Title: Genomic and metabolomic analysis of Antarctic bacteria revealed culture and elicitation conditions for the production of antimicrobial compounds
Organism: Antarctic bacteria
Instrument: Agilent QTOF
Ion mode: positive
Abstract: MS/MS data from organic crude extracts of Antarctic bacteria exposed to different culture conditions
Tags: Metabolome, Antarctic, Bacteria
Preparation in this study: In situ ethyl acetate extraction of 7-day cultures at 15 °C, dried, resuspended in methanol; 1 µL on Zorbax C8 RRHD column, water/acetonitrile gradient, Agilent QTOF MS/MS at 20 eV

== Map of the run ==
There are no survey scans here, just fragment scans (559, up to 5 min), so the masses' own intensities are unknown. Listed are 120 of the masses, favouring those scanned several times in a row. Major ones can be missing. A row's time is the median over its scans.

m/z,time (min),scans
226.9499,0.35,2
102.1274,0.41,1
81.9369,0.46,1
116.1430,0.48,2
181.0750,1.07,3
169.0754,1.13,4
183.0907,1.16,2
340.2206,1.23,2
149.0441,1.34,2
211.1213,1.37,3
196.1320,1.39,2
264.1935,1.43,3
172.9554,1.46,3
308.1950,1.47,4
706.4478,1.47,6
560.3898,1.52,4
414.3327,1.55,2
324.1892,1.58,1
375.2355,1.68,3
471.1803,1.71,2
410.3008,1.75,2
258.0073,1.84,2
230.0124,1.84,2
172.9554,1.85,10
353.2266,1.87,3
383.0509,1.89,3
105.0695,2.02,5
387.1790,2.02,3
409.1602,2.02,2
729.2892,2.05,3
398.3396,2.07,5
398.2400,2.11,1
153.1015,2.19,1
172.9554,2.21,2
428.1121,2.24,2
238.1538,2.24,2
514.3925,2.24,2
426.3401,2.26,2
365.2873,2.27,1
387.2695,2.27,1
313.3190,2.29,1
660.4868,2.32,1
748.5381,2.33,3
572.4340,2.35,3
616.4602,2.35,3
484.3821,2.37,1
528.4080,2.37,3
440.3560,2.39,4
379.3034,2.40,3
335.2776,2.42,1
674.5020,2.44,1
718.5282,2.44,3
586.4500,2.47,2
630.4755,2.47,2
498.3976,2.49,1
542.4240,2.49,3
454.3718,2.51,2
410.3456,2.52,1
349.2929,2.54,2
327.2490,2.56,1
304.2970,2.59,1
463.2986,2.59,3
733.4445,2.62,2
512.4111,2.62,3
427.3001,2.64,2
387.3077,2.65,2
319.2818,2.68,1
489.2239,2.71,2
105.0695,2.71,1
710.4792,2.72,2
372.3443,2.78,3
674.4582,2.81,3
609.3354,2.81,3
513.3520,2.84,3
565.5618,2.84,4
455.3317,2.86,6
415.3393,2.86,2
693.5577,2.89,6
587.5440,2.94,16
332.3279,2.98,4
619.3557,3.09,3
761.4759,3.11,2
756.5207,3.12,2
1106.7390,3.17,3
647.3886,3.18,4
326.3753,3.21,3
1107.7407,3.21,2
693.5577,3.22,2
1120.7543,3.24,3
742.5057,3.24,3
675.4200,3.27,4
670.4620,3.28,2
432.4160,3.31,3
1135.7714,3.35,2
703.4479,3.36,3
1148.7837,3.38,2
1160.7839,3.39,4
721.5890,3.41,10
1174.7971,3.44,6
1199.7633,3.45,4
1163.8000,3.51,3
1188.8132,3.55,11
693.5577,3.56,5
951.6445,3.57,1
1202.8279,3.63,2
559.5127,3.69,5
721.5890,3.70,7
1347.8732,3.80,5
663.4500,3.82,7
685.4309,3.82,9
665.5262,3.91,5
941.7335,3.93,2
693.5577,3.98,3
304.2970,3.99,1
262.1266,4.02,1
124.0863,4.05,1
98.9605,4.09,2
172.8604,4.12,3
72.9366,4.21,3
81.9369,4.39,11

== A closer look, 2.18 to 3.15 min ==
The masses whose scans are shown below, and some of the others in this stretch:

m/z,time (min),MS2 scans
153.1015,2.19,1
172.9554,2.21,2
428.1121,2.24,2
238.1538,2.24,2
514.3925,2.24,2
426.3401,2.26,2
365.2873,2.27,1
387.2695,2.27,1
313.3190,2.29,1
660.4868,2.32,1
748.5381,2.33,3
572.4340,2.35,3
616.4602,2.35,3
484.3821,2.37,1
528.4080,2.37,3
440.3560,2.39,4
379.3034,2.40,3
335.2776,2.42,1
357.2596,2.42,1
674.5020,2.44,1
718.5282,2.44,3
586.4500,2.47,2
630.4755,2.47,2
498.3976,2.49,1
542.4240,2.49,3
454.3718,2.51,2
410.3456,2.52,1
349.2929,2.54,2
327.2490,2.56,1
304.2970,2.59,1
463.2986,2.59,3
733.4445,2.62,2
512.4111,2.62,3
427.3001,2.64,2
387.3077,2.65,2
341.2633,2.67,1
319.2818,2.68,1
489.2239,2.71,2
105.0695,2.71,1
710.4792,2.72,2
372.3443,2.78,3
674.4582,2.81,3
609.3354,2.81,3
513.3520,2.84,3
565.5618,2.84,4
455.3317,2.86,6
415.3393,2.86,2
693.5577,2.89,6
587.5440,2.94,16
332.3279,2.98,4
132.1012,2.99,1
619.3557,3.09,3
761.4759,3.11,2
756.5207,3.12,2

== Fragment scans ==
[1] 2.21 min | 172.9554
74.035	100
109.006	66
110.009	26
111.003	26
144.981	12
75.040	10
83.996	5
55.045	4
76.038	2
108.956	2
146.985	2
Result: Reads as inorganic or metal-containing ion. A better scan would help confirm this. Confidence 0.78.

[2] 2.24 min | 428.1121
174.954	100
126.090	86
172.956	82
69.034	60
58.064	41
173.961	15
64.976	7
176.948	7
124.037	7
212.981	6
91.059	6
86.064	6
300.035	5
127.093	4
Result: Best ion formula, uncertain: C19H24Cl2N3O4+. Confidence 0.65.
Annotated peaks: 300.035 = C17H12Cl2N+ | 212.981 = C5H7Cl2N2O3+ | 174.954 = C4ClN2O4+ | 172.956 = C7H3Cl2O+ | 126.090 = C7H12NO+ | 69.034 = C4H5O+ | 58.064 = C3H8N+

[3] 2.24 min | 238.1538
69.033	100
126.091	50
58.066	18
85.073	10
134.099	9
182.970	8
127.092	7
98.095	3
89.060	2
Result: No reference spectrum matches. Formula candidates: C12H20N3O2+, score 0.61. If right, neutral C12H19N3O2, [M+H]+. Under C12H20N3O2+: fragments: 126.091 C7H12NO+, 69.033 C4H5O+, 58.066 C3H8N+.

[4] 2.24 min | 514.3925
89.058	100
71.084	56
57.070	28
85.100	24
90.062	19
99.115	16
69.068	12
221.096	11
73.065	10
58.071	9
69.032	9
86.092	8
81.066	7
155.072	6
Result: Likely formula C25H52O9 ([M+NH4]+, ion C25H56NO9+). Confidence 0.82. Likely class: Organooxygen compounds.
Annotated peaks: 99.115 = C7H15+ | 89.058 = C4H9O2+ | 85.100 = C6H13+ | 73.065 = C4H9O+ | 71.084 = C5H11+ | 69.068 = C5H9+ | 69.032 = C4H5O+ | 57.070 = C4H9+
Structure candidates for C25H52O9 [M+NH4]+, most likely first: CCCCCCCCCOCCOCCOCCOCCOCCOCCOCCOCCO 0.48 | none of these 0.52

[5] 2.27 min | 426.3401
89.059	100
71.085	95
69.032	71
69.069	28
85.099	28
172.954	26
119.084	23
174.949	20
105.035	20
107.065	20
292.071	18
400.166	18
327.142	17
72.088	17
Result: [M+NH4]+ of C21H44O7; best candidate, uncertain: CCCCCCCCCOCCOCCOCCOCCOCCOCCO. Confidence 0.60.
Annotated peaks: 119.084 = C9H11+ | 89.059 = C4H9O2+ | 71.085 = C5H11+ | 69.069 = C5H9+ | 69.032 = C4H5O+
Structure candidates for C21H44O7 [M+NH4]+, most likely first: CCCCCCCCCOCCOCCOCCOCCOCCOCCO 0.60 | none of these 0.40

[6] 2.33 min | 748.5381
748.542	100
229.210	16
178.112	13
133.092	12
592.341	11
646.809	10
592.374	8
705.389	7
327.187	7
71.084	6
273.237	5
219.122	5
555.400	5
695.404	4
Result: Best ion formula, uncertain: C36H78NO14+. A better scan would help confirm this.

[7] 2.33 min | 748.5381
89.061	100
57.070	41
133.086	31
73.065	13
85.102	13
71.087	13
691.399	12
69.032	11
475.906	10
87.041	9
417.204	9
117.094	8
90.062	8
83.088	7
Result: Best ion formula, uncertain: C36H78NO14+. A better scan would help confirm this. Confidence 0.73.
Annotated peaks: 133.086 = C6H13O3+ | 85.102 = C6H13+ | 73.065 = C4H9O+ | 71.087 = C5H11+ | 69.032 = C4H5O+ | 57.070 = C4H9+
Structure candidates for C36H74O14 [M+NH4]+, most likely first: CCCCCCCCCCOCCOCCOCCOCCOCCOCCOCCOCCOCCOCCOCCOCCOCCO 0.27 | none of these 0.73

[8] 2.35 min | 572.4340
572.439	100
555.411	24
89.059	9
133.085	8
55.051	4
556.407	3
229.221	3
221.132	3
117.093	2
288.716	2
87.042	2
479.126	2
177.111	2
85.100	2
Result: Likely formula C28H58O10 ([M+NH4]+, ion C28H62NO10+). Confidence 0.75.
Annotated peaks: 572.439 = precursor | 556.407 = C27H58NO10+ (loss of CH4) | 555.411 = C28H59O10+ (loss of NH3) | 221.132 = C17H17+ | 177.111 = C8H17O4+ | 133.085 = C6H13O3+ | 89.059 = C4H9O2+ | 87.042 = C4H7O2+ | 85.100 = C6H13+

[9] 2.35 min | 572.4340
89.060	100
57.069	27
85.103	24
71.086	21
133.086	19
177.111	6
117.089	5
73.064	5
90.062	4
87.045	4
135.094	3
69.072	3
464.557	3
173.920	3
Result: [M+NH4]+ of C28H58O10; a weak lead is CCCCCCCCCCOCCOCCOCCOCCOCCOCCOCCOCCOCCO or something close to it. Confidence 0.52. Likely class: Organooxygen compounds.
Annotated peaks: 177.111 = C8H17O4+ | 133.086 = C6H13O3+ | 117.089 = C6H13O2+ | 89.060 = C4H9O2+ | 73.064 = C4H9O+ | 71.086 = C5H11+ | 57.069 = C4H9+

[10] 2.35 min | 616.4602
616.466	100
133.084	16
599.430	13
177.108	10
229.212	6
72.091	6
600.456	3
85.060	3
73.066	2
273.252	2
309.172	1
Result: Likely formula C30H62O11 ([M+NH4]+, ion C30H66NO11+). A better scan would help confirm this. Confidence 0.82.
Annotated peaks: 616.466 = precursor | 599.430 = C30H63O11+ (loss of NH3) | 133.084 = C6H13O3+ | 73.066 = C4H9O+
Structure candidates for C30H62O11 [M+NH4]+, most likely first: CCCCCCCCCCOCCOCCOCCOCCOCCOCCOCCOCCOCCOCCO 0.39 | CCCCCCCCCCC(O)COCCOCCOCCOCCOCCOCCOCCOCCOCCO 0.04 | CCCCCCCCCCCCOOCCOCCOCCOCCOCCOCCOCCOCCOCCO 0.03 | none of these 0.54

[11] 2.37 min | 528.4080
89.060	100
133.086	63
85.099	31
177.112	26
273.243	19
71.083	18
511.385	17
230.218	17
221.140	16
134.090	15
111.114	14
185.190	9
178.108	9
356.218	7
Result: [M+NH4]+ of C26H54O9; a weak lead is CCCCCCCCCCOCCOCCOCCOCCOCCOCCOCCOCCO or something close to it. Confidence 0.67. Likely class: Organooxygen compounds.
Annotated peaks: 511.385 = C26H55O9+ (loss of NH3) | 273.243 = C16H33O3+ | 185.190 = C12H25O+ | 178.108 = C7H16NO4+ | 177.112 = C8H17O4+ | 133.086 = C6H13O3+ | 89.060 = C4H9O2+

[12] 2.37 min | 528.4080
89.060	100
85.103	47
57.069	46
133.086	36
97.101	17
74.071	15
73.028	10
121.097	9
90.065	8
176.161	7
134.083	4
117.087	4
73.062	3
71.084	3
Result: [M+NH4]+ of C26H54O9; a weak lead is CCCCCCCCCCOCCOCCOCCOCCOCCOCCOCCOCCO or something close to it. Confidence 0.67. Likely class: Organooxygen compounds.
Annotated peaks: 133.086 = C6H13O3+ | 97.101 = C7H13+ | 89.060 = C4H9O2+ | 73.028 = C3H5O2+ | 57.069 = C4H9+

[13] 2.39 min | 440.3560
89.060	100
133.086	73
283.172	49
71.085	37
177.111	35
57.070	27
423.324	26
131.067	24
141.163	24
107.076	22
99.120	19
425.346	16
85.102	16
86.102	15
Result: [M+NH4]+ of C22H46O7; a weak lead is CCCCCCCCCCOCCOCCOCCOCCOCCOCCO or something close to it. Confidence 0.60. Likely class: Organooxygen compounds.
Annotated peaks: 283.172 = C12H27O7+ | 177.111 = C8H17O4+ | 141.163 = C10H21+ | 133.086 = C6H13O3+ | 89.060 = C4H9O2+ | 85.102 = C6H13+ | 71.085 = C5H11+ | 57.070 = C4H9+

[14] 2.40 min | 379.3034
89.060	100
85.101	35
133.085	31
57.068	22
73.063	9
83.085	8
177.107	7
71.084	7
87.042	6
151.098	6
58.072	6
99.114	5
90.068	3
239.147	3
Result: [M+H]+ of C20H42O6; a weak lead is 2-[2-[2-[2-(2-decoxyethoxy)ethoxy]ethoxy]ethoxy]ethanol, CCCCCCCCCCOCCOCCOCCOCCOCCO or something close to it. Confidence 0.62. Likely class: Organooxygen compounds.
Annotated peaks: 133.085 = C6H13O3+ | 89.060 = C4H9O2+ | 87.042 = C4H7O2+ | 85.101 = C6H13+ | 83.085 = C6H11+ | 71.084 = C5H11+

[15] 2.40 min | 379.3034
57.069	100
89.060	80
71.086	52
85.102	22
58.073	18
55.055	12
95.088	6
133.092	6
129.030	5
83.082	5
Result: [M+H]+ of C20H42O6; a weak lead is 2-[2-[2-[2-(2-decoxyethoxy)ethoxy]ethoxy]ethoxy]ethanol, CCCCCCCCCCOCCOCCOCCOCCOCCO or something close to it. Confidence 0.67. Likely class: Organooxygen compounds.
Annotated peaks: 89.060 = C4H9O2+ | 85.102 = C6H13+ | 71.086 = C5H11+ | 57.069 = C4H9+ | 55.055 = C4H7+

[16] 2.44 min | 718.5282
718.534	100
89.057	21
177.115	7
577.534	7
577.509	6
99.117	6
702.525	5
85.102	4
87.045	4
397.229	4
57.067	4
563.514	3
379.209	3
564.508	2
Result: Best ion formula, uncertain: C35H76NO13+. A better scan would help confirm this.

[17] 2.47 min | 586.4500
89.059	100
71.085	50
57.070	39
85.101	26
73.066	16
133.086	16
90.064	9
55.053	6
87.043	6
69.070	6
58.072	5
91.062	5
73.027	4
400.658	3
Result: [M+NH4]+ of C29H60O10; a weak lead is CCCCCCCCCCCOCCOCCOCCOCCOCCOCCOCCOCCOCCO or something close to it. Confidence 0.51. Likely class: Organooxygen compounds.
Annotated peaks: 133.086 = C6H13O3+ | 89.059 = C4H9O2+ | 87.043 = C4H7O2+ | 85.101 = C6H13+ | 73.066 = C4H9O+ | 73.027 = C3H5O2+ | 71.085 = C5H11+ | 69.070 = C5H9+ | 57.070 = C4H9+ | 55.053 = C4H7+

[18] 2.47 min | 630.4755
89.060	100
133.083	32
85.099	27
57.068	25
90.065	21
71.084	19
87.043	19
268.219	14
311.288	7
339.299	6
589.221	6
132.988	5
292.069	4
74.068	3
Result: Likely formula C31H64O11 ([M+NH4]+, ion C31H68NO11+). A better scan would help confirm this. Confidence 0.75.
Annotated peaks: 89.060 = C4H9O2+ | 87.043 = C4H7O2+ | 71.084 = C5H11+ | 57.068 = C4H9+
Structure candidates for C31H64O11 [M+NH4]+, most likely first: CCCCCCCCCCCOCCOCCOCCOCCOCCOCCOCCOCCOCCOCCO 0.35 | CCCCCC(CCCCC)OCCOCCOCCOCCOCCOCCOCCOCCOCCOCCO 0.03 | none of these 0.62

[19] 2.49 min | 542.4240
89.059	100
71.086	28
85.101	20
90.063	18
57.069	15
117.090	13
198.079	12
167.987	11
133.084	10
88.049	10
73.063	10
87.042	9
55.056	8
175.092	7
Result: [M+NH4]+ of C27H56O9; a weak lead is CCCCCCCCCCCOCCOCCOCCOCCOCCOCCOCCOCCO or something close to it. Confidence 0.56. Likely class: Organooxygen compounds.
Annotated peaks: 133.084 = C6H13O3+ | 117.090 = C6H13O2+ | 89.059 = C4H9O2+ | 85.101 = C6H13+ | 73.063 = C4H9O+ | 71.086 = C5H11+ | 57.069 = C4H9+

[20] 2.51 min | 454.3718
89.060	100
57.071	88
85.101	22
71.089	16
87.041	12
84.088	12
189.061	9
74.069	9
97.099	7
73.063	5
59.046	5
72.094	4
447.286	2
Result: [M+NH4]+ of C23H48O7; a weak lead is CCCCCCCCCCCOCCOCCOCCOCCOCCOCCO or something close to it. Confidence 0.52. Likely class: Organooxygen compounds.
Annotated peaks: 89.060 = C4H9O2+ | 85.101 = C6H13+ | 73.063 = C4H9O+ | 57.071 = C4H9+

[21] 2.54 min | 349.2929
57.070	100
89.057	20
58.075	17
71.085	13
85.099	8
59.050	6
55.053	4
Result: [M+H]+ of C19H40O5; a weak lead is 2-[2-[2-(2-undecoxyethoxy)ethoxy]ethoxy]ethanol, CCCCCCCCCCCOCCOCCOCCOCCO or something close to it. Confidence 0.56. Likely class: Organooxygen compounds.
Annotated peaks: 71.085 = C5H11+ | 59.050 = C3H7O+ | 57.070 = C4H9+ | 55.053 = C4H7+

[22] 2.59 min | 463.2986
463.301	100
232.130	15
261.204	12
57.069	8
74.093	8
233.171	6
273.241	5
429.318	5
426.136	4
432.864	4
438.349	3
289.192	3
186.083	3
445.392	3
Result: Likely formula C25H44O6 ([M+Na]+, ion C25H44NaO6+). A better scan would help confirm this. Confidence 0.80.
Annotated peaks: 463.301 = precursor | 273.241 = C16H33O3+ | 261.204 = C14H29O4+ | 57.069 = C4H9+
Structure candidates for C25H44O6 [M+Na]+, most likely first: CCCCCCC(C)(C)c1ccc(OCCOCCOCCOCCOCCO)cc1 0.17 | none of these 0.83

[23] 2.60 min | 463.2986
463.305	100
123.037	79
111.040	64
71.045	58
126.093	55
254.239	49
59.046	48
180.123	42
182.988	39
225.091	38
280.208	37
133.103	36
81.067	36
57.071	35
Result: Best ion formula, uncertain: C25H44NaO6+. A better scan would help confirm this.

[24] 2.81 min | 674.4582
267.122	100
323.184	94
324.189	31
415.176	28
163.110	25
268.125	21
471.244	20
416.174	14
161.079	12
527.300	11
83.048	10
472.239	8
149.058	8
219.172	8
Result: Likely CC(C)(C)c1cc(CCC(=O)OCC(CO)(CO)COC(=O)CCc2cc(C(C)(C)C)c(O)c(C(C)(C)C)c2)cc(C(C)(C)C)c1O (C39H60O8, [M+NH4]+). Confidence 0.74. Likely class: Benzene and substituted derivatives.
Annotated peaks: 323.184 = C18H27O5+ | 267.122 = C14H19O5+ | 219.172 = C15H23O+ | 163.110 = C11H15O+ | 161.079 = C7H13O4+ | 149.058 = C9H9O2+ | 83.048 = C5H7O+
Structure candidates for C39H60O8 [M+NH4]+, most likely first: CC(C)(C)c1cc(CCC(=O)OCC(CO)(CO)COC(=O)CCc2cc(C(C)(C)C)c(O)c(C(C)(C)C)c2)cc(C(C)(C)C)c1O 0.74 | none of these 0.26

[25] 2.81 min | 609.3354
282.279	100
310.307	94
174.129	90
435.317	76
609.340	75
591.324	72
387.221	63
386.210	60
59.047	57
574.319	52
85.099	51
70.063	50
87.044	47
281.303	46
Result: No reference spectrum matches. Formula candidates: C31H49N2O10+, score 0.24; C38H45N2O5+, score 0.16. Mass differences fit H2O to 591.324. Low-mass fragments fit 87.044 C4H7O2+, 85.099 C6H13+, 70.063 C4H8N+, 59.047 C3H7O+.

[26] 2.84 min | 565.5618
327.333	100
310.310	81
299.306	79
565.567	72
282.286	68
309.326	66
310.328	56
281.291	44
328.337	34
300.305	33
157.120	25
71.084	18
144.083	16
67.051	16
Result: Likely formula C36H72N2O2 ([M+H]+, ion C36H73N2O2+). Confidence 0.75.
Annotated peaks: 565.567 = precursor | 327.333 = C20H43N2O+ | 310.310 = C20H40NO+ | 309.326 = C20H41N2+ | 299.306 = C18H39N2O+ | 71.084 = C5H11+
Structure candidates for C36H72N2O2 [M+H]+, most likely first: N-[2-(hexadecanoylamino)ethyl]octadecanamide, CCCCCCCCCCCCCCCCCC(=O)NCCNC(=O)CCCCCCCCCCCCCCC 0.38 | N-[4-(hexadecanoylamino)butyl]hexadecanamide, CCCCCCCCCCCCCCCC(=O)NCCCCNC(=O)CCCCCCCCCCCCCCC 0.14 | none of these 0.48

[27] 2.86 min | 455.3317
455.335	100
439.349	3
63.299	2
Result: Best ion formula, uncertain: C24H48NaO6+. A better scan would help confirm this.

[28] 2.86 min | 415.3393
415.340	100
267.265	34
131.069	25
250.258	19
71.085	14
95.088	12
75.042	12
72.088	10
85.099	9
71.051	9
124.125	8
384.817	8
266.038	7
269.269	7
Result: The ion is C24H47O5+. A better scan would help confirm this.

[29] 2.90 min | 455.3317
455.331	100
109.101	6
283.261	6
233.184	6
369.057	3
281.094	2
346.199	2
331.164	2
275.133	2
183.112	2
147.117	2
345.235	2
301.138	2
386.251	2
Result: Best ion formula, uncertain: C24H48NaO6+. A better scan would help confirm this. Confidence 0.81.
Annotated peaks: 455.331 = precursor | 283.261 = C18H35O2+ | 233.184 = C14H26NaO+ | 147.117 = C11H15+ | 109.101 = C8H13+

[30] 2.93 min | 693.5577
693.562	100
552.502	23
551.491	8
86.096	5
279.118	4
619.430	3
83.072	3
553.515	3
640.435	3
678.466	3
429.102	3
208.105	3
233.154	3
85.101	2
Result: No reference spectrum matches. Formula: undetermined. Low-mass fragments fit 86.096 C5H12N+, 85.101 C6H13+.

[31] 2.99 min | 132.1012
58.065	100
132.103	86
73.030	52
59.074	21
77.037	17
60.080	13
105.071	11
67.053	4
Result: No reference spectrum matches. Formula: undetermined. Low-mass fragments fit 60.080 C3H10N+, 58.065 C3H8N+.

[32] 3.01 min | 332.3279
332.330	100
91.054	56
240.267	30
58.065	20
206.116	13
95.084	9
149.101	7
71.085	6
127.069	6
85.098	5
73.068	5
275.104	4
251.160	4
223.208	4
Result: Likely Benzyl-dimethyl-tetradecylammonium, CCCCCCCCCCCCCC[N+](C)(C)Cc1ccccc1 or a close isomer (C23H42N, [M]+). Confidence 0.88. Likely class: Benzene and substituted derivatives. A better scan would help confirm this.
Annotated peaks: 332.330 = precursor | 240.267 = C16H34N+ (loss of C7H8) | 95.084 = C7H11+ | 91.054 = C7H7+ | 71.085 = C5H11+ | 58.065 = C3H8N+

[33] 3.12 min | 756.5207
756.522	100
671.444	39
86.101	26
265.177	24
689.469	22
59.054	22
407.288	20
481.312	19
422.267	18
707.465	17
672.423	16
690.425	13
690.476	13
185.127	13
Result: Best ion formula, uncertain: C41H75NO9P+. A better scan would help confirm this. Confidence 0.66.
Annotated peaks: 756.522 = precursor | 707.465 = C40H68O8P+ | 689.469 = C37H70O9P+ (loss of C4H5N) | 672.423 = C35H63NO9P+ (loss of C6H12) | 671.444 = C40H64O6P+ | 422.267 = C20H41NO6P+ | 265.177 = C16H25O3+

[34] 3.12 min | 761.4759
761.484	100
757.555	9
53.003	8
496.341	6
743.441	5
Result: Best ion formula, uncertain: C41H70NaO11+. Another ion of the same compound would help confirm this.

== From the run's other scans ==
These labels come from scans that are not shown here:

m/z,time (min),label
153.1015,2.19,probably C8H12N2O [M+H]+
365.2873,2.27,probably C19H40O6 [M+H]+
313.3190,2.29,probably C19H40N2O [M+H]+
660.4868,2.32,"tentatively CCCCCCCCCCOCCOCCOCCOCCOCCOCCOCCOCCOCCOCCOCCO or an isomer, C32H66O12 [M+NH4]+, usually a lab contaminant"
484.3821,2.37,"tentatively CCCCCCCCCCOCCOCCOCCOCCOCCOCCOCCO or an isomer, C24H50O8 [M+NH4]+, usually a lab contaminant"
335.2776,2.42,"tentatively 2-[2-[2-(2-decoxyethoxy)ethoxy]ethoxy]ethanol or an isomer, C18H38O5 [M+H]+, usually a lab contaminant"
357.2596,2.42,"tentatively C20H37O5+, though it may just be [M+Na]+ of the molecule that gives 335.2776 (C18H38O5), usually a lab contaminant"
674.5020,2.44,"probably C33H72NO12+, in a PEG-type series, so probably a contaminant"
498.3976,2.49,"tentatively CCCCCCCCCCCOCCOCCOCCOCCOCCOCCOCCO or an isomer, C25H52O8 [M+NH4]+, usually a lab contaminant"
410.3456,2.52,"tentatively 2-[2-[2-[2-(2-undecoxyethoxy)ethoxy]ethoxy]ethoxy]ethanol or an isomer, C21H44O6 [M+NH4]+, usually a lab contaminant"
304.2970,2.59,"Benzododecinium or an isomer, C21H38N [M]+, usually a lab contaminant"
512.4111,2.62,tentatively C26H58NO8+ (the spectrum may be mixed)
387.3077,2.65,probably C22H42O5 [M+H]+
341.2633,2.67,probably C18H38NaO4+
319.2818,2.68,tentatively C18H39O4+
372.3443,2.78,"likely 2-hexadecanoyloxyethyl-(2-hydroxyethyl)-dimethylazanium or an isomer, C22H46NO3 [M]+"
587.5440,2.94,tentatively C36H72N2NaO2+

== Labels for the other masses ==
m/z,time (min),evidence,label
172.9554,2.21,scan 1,probably an inorganic or metal-containing ion
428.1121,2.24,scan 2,tentatively C19H24Cl2N3O4+
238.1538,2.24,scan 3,not assigned
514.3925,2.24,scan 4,probably C25H52O9 [M+NH4]+
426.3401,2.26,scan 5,"tentatively CCCCCCCCCOCCOCCOCCOCCOCCOCCO, C21H44O7 [M+NH4]+, usually a lab contaminant"
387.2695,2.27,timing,probably [M+Na]+ of the molecule that gives 365.2873 (C19H40O6)
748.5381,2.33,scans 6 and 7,tentatively C36H78NO14+
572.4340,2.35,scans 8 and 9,"tentatively CCCCCCCCCCOCCOCCOCCOCCOCCOCCOCCOCCOCCO or an isomer, C28H58O10 [M+NH4]+, usually a lab contaminant"
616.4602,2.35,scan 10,"probably C30H62O11 [M+NH4]+, in a PEG-type series, so probably a contaminant"
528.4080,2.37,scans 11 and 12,"tentatively CCCCCCCCCCOCCOCCOCCOCCOCCOCCOCCOCCO or an isomer, C26H54O9 [M+NH4]+, usually a lab contaminant"
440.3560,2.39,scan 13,"tentatively CCCCCCCCCCOCCOCCOCCOCCOCCOCCO or an isomer, C22H46O7 [M+NH4]+, usually a lab contaminant"
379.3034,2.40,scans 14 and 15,"tentatively 2-[2-[2-[2-(2-decoxyethoxy)ethoxy]ethoxy]ethoxy]ethanol or an isomer, C20H42O6 [M+H]+, usually a lab contaminant"
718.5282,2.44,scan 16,"tentatively C35H76NO13+, in a PEG-type series, so probably a contaminant"
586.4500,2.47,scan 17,"tentatively CCCCCCCCCCCOCCOCCOCCOCCOCCOCCOCCOCCOCCO or an isomer, C29H60O10 [M+NH4]+, usually a lab contaminant"
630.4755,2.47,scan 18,"probably C31H64O11 [M+NH4]+, in a PEG-type series, so probably a contaminant"
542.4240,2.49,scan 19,"tentatively CCCCCCCCCCCOCCOCCOCCOCCOCCOCCOCCOCCO or an isomer, C27H56O9 [M+NH4]+, usually a lab contaminant"
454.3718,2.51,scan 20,"tentatively CCCCCCCCCCCOCCOCCOCCOCCOCCOCCO or an isomer, C23H48O7 [M+NH4]+, usually a lab contaminant"
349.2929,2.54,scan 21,"tentatively 2-[2-[2-(2-undecoxyethoxy)ethoxy]ethoxy]ethanol or an isomer, C19H40O5 [M+H]+, usually a lab contaminant"
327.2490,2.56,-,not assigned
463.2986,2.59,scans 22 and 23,probably C25H44O6 [M+Na]+
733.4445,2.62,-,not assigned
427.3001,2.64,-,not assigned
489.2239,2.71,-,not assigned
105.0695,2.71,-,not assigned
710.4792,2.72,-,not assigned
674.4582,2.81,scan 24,"likely CC(C)(C)c1cc(CCC(=O)OCC(CO)(CO)COC(=O)CCc2cc(C(C)(C)C)c(O)c(C(C)(C)C)c2)cc(C(C)(C)C)c1O, C39H60O8 [M+NH4]+, usually a lab contaminant"
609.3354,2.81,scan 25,not assigned
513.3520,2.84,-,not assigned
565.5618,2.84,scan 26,probably C36H72N2O2 [M+H]+
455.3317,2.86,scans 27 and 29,tentatively C24H48NaO6+
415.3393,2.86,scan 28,probably C24H47O5+
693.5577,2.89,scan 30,not assigned
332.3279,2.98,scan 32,"likely Benzyl-dimethyl-tetradecylammonium or an isomer, C23H42N [M]+, usually a lab contaminant"
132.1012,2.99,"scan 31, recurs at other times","not assigned (perhaps background, or a peak's tail)"
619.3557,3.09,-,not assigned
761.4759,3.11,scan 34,tentatively C41H70NaO11+
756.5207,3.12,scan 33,tentatively C41H75NO9P+

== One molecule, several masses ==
- At 2.27 min, 2 masses probably come from one molecule, C19H40O6: 365.2873 [M+H]+ and 387.2695 [M+Na]+.